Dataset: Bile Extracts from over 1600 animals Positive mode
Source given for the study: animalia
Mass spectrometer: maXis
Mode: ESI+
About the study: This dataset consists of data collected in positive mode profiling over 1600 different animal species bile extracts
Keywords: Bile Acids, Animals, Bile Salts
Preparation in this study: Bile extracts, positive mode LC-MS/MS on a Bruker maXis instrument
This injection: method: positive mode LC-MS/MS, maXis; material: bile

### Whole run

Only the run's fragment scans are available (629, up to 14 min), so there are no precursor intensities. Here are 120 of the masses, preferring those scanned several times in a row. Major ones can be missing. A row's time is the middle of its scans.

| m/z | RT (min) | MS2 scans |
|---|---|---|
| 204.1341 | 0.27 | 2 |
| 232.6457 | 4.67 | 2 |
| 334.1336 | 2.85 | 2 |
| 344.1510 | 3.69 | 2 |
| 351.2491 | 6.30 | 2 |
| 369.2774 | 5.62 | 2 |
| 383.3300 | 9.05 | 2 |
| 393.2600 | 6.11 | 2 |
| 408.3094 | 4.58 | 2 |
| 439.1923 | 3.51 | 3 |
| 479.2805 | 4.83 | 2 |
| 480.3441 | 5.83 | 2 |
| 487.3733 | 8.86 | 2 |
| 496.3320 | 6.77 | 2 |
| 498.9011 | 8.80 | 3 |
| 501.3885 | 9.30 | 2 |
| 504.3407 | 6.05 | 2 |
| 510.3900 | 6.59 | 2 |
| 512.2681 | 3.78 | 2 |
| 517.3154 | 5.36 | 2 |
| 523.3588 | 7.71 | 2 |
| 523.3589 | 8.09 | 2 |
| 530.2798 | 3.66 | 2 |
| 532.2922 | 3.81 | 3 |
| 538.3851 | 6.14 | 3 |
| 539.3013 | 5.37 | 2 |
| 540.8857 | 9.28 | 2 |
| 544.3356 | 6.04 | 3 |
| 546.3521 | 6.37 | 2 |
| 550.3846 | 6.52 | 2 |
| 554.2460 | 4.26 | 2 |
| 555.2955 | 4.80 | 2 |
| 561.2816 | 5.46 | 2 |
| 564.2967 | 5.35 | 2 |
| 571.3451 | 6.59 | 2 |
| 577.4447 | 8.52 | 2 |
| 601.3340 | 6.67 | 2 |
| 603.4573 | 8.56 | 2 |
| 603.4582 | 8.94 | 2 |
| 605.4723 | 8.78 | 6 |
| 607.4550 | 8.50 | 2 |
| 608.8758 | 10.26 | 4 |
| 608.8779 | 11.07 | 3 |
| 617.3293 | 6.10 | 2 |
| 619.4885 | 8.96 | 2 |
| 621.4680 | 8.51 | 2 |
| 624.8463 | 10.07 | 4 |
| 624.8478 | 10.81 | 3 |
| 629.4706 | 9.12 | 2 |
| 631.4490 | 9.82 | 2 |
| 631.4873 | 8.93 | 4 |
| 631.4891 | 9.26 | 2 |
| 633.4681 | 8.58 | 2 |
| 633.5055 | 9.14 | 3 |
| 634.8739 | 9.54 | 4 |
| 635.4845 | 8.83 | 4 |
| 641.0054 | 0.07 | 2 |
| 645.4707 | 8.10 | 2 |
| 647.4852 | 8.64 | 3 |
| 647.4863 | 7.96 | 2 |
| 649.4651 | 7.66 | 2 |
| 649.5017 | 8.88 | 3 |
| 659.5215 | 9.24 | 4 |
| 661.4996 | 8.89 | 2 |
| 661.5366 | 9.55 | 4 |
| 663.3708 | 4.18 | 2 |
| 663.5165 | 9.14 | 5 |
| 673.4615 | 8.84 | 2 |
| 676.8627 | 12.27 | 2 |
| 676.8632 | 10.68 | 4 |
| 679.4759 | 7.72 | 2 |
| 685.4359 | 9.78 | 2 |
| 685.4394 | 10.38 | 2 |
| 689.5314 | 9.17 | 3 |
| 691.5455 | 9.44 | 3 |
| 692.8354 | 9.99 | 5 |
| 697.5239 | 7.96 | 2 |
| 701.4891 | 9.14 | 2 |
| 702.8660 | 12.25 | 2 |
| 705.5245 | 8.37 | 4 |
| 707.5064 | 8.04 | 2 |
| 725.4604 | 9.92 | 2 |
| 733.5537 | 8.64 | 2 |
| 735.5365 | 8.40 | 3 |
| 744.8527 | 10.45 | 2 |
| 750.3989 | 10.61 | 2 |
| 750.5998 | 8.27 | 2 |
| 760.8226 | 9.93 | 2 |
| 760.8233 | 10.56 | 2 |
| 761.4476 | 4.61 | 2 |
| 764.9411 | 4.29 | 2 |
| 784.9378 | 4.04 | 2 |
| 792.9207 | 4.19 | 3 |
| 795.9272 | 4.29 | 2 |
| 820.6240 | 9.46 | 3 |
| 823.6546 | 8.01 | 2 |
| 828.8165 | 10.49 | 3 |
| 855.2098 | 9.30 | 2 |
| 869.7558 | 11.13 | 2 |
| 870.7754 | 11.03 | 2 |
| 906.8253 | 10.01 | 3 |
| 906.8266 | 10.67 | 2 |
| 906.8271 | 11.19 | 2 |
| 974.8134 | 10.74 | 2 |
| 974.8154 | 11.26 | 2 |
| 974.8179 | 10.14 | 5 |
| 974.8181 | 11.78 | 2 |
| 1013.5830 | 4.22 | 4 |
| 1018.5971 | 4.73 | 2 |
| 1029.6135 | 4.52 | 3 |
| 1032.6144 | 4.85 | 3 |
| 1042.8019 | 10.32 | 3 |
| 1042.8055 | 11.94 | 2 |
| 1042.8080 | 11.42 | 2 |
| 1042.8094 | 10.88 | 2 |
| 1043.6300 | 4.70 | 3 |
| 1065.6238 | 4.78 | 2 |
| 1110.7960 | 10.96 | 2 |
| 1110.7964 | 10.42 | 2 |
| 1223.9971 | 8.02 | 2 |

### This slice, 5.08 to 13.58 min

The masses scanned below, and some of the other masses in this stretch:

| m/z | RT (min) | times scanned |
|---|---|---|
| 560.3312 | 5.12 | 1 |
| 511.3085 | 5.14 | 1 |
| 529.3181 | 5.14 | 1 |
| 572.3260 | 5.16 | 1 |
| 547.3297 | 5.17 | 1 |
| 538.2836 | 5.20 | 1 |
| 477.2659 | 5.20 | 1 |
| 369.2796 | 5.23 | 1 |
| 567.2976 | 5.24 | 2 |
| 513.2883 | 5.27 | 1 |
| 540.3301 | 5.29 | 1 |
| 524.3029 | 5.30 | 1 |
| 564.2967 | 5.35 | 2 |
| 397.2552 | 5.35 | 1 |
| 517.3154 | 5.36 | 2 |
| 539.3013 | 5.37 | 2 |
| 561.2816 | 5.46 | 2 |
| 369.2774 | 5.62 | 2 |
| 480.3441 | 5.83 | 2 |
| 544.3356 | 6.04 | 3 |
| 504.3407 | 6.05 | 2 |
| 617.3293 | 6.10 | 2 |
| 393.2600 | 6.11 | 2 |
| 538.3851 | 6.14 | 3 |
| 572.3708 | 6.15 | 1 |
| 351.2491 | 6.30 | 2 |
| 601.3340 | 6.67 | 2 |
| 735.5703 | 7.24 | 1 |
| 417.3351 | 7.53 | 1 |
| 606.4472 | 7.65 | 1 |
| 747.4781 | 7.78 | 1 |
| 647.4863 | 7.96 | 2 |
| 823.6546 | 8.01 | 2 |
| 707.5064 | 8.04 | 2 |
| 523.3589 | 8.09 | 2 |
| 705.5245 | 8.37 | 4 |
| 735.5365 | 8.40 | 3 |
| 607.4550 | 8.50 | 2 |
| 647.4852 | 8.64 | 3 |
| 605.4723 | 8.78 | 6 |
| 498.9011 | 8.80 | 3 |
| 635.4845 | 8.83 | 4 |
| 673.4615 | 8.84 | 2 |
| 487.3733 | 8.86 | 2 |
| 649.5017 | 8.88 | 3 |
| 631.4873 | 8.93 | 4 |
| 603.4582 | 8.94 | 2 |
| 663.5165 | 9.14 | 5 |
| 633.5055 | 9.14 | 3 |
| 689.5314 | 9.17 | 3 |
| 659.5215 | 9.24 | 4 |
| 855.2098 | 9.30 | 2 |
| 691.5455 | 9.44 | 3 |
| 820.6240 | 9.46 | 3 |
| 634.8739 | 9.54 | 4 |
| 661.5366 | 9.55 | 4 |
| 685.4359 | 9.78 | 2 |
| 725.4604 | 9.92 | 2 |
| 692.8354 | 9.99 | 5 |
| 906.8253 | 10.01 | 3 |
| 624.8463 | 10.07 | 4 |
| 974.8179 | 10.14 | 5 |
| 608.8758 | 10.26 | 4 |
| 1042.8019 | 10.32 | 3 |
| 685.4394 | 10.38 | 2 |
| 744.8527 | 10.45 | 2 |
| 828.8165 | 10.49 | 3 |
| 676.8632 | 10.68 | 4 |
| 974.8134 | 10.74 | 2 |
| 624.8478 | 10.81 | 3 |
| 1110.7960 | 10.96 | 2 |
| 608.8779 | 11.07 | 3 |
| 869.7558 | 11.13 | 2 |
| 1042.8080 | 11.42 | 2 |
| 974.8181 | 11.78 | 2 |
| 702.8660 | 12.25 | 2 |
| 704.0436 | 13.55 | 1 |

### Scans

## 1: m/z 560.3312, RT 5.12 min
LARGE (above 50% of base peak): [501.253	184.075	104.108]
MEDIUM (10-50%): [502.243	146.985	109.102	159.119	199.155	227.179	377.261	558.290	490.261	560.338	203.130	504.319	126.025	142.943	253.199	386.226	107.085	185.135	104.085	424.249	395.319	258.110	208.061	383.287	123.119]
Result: Tentative composition C26H52NNaO8P+.

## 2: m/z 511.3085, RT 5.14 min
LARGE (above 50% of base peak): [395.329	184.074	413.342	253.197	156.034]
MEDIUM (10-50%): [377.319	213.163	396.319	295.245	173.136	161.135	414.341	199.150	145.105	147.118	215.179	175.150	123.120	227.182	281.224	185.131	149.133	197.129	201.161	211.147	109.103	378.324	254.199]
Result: Small ions: 149.133 C11H17+, 147.118 C11H15+. Formula: undetermined. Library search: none.

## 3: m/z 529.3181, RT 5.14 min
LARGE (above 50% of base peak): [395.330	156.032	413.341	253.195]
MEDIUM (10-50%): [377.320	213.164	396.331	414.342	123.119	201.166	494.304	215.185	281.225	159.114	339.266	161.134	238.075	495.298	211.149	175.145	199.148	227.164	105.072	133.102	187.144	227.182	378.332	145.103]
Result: Ion formula C28H49O7S+; adduct and structure open.

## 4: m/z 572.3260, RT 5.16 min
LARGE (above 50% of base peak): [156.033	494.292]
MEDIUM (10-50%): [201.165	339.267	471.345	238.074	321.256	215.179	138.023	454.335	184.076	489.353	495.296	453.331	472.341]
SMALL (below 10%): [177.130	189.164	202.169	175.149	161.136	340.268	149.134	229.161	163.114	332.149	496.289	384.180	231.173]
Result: Tentative composition C29H50NO8S+. A better scan would help confirm this.
Annotated peaks: m/z 138.023 C3H8NO3S+; m/z 156.033 C3H10NO4S+; m/z 161.136 C9H21S+; m/z 175.149 C13H19+; m/z 184.076 C12H10NO+; m/z 189.164 C14H21+; m/z 201.165 C15H21+; m/z 215.179 C16H23+; m/z 238.074 C8H16NO5S+; m/z 454.335 C26H48NO3S+

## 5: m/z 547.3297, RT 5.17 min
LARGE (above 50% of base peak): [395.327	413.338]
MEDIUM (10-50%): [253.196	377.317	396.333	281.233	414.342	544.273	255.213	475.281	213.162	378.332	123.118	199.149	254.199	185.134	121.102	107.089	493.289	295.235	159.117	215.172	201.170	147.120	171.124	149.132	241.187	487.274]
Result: Ion formula C28H51O8S+; adduct and structure open. A better scan would help confirm this. Much of the strong signal is not assigned to this ion.

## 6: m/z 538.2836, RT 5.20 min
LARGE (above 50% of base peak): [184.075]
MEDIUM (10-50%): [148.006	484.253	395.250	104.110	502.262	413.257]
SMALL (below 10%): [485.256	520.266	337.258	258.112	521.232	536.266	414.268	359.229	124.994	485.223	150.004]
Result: Precursor loses 3 H2O to 484.253. Candidate ion formulas, none certain: C28H44NO7S+ 0.13. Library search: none.

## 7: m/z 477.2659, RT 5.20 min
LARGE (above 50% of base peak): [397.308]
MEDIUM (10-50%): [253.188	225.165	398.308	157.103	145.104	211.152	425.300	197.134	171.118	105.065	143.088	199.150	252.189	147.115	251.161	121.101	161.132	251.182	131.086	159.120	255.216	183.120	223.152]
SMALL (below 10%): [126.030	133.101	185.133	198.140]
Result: Tentative composition C27H41O5S+. This ion alone may not settle the call.

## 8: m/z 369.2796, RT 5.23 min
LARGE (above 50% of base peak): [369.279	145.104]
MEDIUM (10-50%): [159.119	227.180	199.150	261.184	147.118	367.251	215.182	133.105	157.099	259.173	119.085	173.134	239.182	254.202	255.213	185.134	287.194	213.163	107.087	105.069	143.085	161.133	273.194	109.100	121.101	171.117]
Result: Tentative composition C25H37O2+. This ion alone may not settle the call.

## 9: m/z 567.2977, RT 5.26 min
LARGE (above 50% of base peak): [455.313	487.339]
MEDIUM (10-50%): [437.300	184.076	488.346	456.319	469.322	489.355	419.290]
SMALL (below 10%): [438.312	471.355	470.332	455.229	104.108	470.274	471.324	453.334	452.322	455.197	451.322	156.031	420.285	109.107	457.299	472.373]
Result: Precursor loses H3PO4 to 469.322. Small ions: 104.108 C5H14NO+. Formula: undetermined. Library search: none.

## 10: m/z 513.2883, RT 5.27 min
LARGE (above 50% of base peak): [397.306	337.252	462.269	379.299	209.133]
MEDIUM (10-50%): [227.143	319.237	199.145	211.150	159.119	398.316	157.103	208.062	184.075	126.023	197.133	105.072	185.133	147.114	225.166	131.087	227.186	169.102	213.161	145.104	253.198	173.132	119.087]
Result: Tentative composition C27H45O7S+. A better scan would help confirm this.

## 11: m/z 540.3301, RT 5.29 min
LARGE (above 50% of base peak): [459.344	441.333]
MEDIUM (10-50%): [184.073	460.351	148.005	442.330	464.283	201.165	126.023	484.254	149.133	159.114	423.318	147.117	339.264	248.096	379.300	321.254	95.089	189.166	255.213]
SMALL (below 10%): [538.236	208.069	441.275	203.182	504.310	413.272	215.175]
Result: Small ions: 149.133 C11H17+, 147.117 C11H15+. Formula: undetermined. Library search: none.

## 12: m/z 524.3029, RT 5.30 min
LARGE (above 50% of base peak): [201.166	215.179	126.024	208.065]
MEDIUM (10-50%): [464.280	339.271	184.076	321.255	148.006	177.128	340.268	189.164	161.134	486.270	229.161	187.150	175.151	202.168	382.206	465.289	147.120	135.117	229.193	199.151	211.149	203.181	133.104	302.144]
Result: Ion formula C28H46NO6S+; adduct and structure open.

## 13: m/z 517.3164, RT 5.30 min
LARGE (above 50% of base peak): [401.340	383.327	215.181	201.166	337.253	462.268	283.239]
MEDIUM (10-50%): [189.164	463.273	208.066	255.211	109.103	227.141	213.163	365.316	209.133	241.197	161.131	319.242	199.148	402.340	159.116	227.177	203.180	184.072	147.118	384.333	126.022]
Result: Ion formula C27H49O7S+; adduct and structure open. A better scan would help confirm this.

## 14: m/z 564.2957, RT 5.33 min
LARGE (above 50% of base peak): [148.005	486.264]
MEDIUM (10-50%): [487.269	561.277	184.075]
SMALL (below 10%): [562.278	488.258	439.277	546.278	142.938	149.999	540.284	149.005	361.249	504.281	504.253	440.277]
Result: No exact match. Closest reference: Taurodeoxycholic acid, CC(CCC(=O)NCCS(=O)(=O)O)C1CCC2C3CCC4CC(O)CCC4(C)C3CC(O)C12C ([M+Na]+ 522.2860), shifted by +42.0106 (+C2H2O). Formula C28H47NO7S, [M+Na]+. The scaffold is a hypothesis.
Annotated peaks: m/z 148.005 C2H7NNaO3S+; m/z 149.999 C5H5NNaOS+

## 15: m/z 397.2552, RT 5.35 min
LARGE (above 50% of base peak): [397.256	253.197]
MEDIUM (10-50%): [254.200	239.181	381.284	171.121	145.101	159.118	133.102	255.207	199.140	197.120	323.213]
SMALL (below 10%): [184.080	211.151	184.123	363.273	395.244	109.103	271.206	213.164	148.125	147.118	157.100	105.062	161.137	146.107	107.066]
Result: Small ions: 159.118 C12H15+, 147.118 C11H15+, 145.101 C11H13+, 133.102 C10H13+. Formula: undetermined. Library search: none.

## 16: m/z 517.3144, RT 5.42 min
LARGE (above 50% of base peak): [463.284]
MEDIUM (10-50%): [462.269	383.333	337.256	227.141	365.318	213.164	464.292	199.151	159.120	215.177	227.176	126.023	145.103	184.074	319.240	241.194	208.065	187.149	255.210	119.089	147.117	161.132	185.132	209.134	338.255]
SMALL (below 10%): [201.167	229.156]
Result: Precursor loses 3 H2O to 463.284. Small ions: 161.132 C12H17+, 147.117 C11H15+. Formula: undetermined. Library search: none.

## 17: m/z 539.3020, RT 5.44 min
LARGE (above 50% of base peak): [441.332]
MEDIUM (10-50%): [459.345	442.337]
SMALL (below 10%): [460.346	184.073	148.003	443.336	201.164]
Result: Ion formula C27H48NaO7S+; adduct and structure open. A better scan would help confirm this.

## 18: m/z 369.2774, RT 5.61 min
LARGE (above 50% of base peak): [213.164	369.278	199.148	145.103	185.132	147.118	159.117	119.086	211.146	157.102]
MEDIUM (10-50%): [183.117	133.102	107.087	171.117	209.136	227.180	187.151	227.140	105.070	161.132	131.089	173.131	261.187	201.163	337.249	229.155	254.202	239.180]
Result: Ion formula C25H37O2+; adduct and structure open. Likely class: Steroids and steroid derivatives.
Annotated peaks: m/z 105.070 C8H9+; m/z 107.087 C8H11+; m/z 119.086 C9H11+; m/z 133.102 C10H13+; m/z 145.103 C11H13+; m/z 147.118 C11H15+; m/z 157.102 C12H13+; m/z 159.117 C12H15+; m/z 161.132 C12H17+; m/z 171.117 C13H15+; m/z 183.117 C14H15+; m/z 199.148 C15H19+; m/z 213.164 C16H21+; m/z 227.180 C17H23+; m/z 239.180 C18H23+; m/z 261.187 C17H25O2+; m/z 369.278 C25H37O2+ (precursor)

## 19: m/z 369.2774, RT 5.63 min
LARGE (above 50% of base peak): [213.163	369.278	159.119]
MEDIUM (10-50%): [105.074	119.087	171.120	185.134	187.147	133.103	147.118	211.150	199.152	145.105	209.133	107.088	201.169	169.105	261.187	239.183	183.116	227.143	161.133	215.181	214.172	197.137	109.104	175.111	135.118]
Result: Ion formula C25H37O2+; adduct and structure open. A better scan would help confirm this.

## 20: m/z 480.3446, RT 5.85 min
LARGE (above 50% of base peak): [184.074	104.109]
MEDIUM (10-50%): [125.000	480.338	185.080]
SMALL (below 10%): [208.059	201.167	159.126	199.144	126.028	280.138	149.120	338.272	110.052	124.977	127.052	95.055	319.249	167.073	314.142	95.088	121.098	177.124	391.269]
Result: C24H51NO6P+; most likely C24H50NO6P as [M+H]+. No structure assigned. Likely class: Glycerophospholipids. A better scan would help confirm this.
Annotated peaks: m/z 125.000 C2H6O4P+; m/z 184.074 C5H15NO4P+

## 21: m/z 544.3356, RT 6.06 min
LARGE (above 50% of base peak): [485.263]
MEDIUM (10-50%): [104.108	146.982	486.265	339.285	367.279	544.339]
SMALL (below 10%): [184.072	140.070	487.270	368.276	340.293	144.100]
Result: C26H52NNaO7P+; most likely C26H52NO7P as [M+Na]+. No structure assigned. Likely class: Glycerophospholipids.
Annotated peaks: m/z 104.108 C5H14NO+; m/z 140.070 C7H10NO2+; m/z 146.982 C2H5NaO4P+; m/z 485.263 C23H43NaO7P+; m/z 544.339 C26H52NNaO7P+ (precursor)

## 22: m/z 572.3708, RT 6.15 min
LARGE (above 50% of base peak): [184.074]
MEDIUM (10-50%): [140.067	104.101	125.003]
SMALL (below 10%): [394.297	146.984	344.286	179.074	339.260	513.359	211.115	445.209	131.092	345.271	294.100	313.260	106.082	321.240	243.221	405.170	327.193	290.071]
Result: Ion formula C30H55NO7P+; adduct and structure open. Likely class: Glycerophospholipids.
Annotated peaks: m/z 146.984 C4H4O4P+; m/z 184.074 C5H15NO4P+; m/z 327.193 C14H32O6P+; m/z 394.297 C23H40NO4+

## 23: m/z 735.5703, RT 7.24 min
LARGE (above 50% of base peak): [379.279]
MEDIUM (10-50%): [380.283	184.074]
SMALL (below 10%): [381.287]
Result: Ion formula C42H80NaO8+; adduct and structure open.

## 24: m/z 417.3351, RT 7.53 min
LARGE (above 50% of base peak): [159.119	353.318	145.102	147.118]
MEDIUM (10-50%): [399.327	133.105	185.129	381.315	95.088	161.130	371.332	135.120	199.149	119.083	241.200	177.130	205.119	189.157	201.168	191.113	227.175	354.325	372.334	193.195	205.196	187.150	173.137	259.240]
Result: Ion formula C27H45O3+; adduct and structure open. Much of the strong signal is not assigned to this ion.

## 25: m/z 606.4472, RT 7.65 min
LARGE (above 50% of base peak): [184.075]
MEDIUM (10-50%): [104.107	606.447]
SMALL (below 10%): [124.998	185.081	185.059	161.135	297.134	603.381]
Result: Fragments are those of a lysophosphatidylcholine. Mass fits LPC 24:1, C32H64NO7P, as [M+H]+.
Annotated peaks: m/z 104.107 C5H14NO+; m/z 184.075 C5H15NO4P+; m/z 185.081 C9H13O4+; m/z 606.447 C32H65NO7P+ (precursor)

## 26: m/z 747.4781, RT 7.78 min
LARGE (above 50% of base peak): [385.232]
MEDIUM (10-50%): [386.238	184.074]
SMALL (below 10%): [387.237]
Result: Ion formula C44H68NaO8+; adduct and structure open.

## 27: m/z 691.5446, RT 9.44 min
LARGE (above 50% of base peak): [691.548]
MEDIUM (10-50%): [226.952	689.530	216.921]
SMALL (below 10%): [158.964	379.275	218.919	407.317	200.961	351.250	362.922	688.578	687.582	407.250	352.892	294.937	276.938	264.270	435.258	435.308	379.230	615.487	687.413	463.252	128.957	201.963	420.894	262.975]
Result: Reads as inorganic or metal-containing ion.

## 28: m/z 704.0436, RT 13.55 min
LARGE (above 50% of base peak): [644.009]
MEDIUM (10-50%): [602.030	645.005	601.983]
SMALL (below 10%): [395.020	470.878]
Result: Formula C19H21ClF3N3O20 ([M+H]+), rings plus double bonds: 9. No structure assigned.
Annotated peaks: m/z 601.983 C15H15ClF2NO20+; m/z 644.009 C16H17ClF2N3O20+; m/z 645.005 C17H17ClF3N2O19+

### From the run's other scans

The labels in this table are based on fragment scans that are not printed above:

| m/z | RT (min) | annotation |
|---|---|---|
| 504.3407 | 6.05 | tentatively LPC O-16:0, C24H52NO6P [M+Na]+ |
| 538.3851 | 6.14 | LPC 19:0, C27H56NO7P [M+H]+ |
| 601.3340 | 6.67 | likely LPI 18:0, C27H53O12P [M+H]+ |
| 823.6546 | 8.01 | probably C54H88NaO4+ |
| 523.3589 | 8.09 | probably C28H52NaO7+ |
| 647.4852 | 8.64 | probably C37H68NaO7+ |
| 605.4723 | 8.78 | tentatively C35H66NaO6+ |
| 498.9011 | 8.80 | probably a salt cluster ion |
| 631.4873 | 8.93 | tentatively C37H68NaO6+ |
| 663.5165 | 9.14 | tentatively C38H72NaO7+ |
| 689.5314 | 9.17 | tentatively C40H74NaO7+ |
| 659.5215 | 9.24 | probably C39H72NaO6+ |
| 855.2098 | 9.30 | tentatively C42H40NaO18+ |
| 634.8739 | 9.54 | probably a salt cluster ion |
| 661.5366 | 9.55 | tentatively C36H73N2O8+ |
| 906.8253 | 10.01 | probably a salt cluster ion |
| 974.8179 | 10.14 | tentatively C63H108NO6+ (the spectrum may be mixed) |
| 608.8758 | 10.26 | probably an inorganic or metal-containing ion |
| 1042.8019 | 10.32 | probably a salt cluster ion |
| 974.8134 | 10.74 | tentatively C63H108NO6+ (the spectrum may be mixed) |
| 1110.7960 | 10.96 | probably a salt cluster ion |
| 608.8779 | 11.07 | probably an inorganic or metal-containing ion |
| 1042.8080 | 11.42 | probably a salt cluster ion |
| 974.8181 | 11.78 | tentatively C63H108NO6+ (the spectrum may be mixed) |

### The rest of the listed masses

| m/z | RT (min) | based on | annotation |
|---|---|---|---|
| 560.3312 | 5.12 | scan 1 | tentatively C26H52NNaO8P+ |
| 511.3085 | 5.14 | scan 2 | unlabelled |
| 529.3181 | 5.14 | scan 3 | probably C28H49O7S+ |
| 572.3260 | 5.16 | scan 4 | tentatively C29H50NO8S+ |
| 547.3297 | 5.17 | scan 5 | probably C28H51O8S+ (the spectrum may be mixed) |
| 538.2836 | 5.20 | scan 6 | unlabelled |
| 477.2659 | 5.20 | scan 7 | tentatively C27H41O5S+ |
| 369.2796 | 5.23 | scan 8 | tentatively C25H37O2+ |
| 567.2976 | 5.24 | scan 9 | unlabelled |
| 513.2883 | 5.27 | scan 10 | tentatively C27H45O7S+ |
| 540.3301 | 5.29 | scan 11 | unlabelled |
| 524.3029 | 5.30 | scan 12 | probably C28H46NO6S+ |
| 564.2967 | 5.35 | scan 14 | probably C28H47NO7S [M+Na]+ |
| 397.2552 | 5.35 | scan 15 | unlabelled |
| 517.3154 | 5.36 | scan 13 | probably C27H49O7S+ |
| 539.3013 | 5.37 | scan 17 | probably C27H48NaO7S+ |
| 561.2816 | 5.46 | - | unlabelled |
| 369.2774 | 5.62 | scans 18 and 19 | C25H37O2+ |
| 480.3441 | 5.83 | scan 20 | probably C24H50NO6P [M+H]+ |
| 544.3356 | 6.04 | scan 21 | probably C26H52NO7P [M+Na]+ |
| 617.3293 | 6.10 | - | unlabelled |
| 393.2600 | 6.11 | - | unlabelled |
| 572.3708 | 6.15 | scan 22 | C30H55NO7P+ |
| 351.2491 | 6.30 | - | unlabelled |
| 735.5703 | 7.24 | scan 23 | probably C42H80NaO8+ |
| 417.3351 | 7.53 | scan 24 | probably C27H45O3+ (the spectrum may be mixed) |
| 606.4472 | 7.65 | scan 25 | LPC 24:1, C32H64NO7P [M+H]+ |
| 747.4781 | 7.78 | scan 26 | probably C44H68NaO8+ |
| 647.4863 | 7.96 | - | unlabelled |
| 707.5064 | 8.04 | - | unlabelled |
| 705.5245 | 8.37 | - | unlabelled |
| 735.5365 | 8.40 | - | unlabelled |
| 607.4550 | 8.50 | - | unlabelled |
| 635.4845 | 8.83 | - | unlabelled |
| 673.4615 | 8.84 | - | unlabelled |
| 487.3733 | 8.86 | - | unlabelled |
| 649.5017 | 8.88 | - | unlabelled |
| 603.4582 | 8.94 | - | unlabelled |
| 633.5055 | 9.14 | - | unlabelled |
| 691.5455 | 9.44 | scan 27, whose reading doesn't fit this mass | unlabelled |
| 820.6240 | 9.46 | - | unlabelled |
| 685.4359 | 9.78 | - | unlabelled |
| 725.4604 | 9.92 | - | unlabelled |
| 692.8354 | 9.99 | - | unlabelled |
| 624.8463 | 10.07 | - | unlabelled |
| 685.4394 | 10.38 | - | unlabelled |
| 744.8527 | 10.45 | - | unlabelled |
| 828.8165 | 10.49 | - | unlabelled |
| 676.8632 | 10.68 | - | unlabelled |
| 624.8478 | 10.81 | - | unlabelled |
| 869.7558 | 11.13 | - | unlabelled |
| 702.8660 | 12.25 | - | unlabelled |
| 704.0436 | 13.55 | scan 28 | probably C19H21ClF3N3O20 [M+H]+ |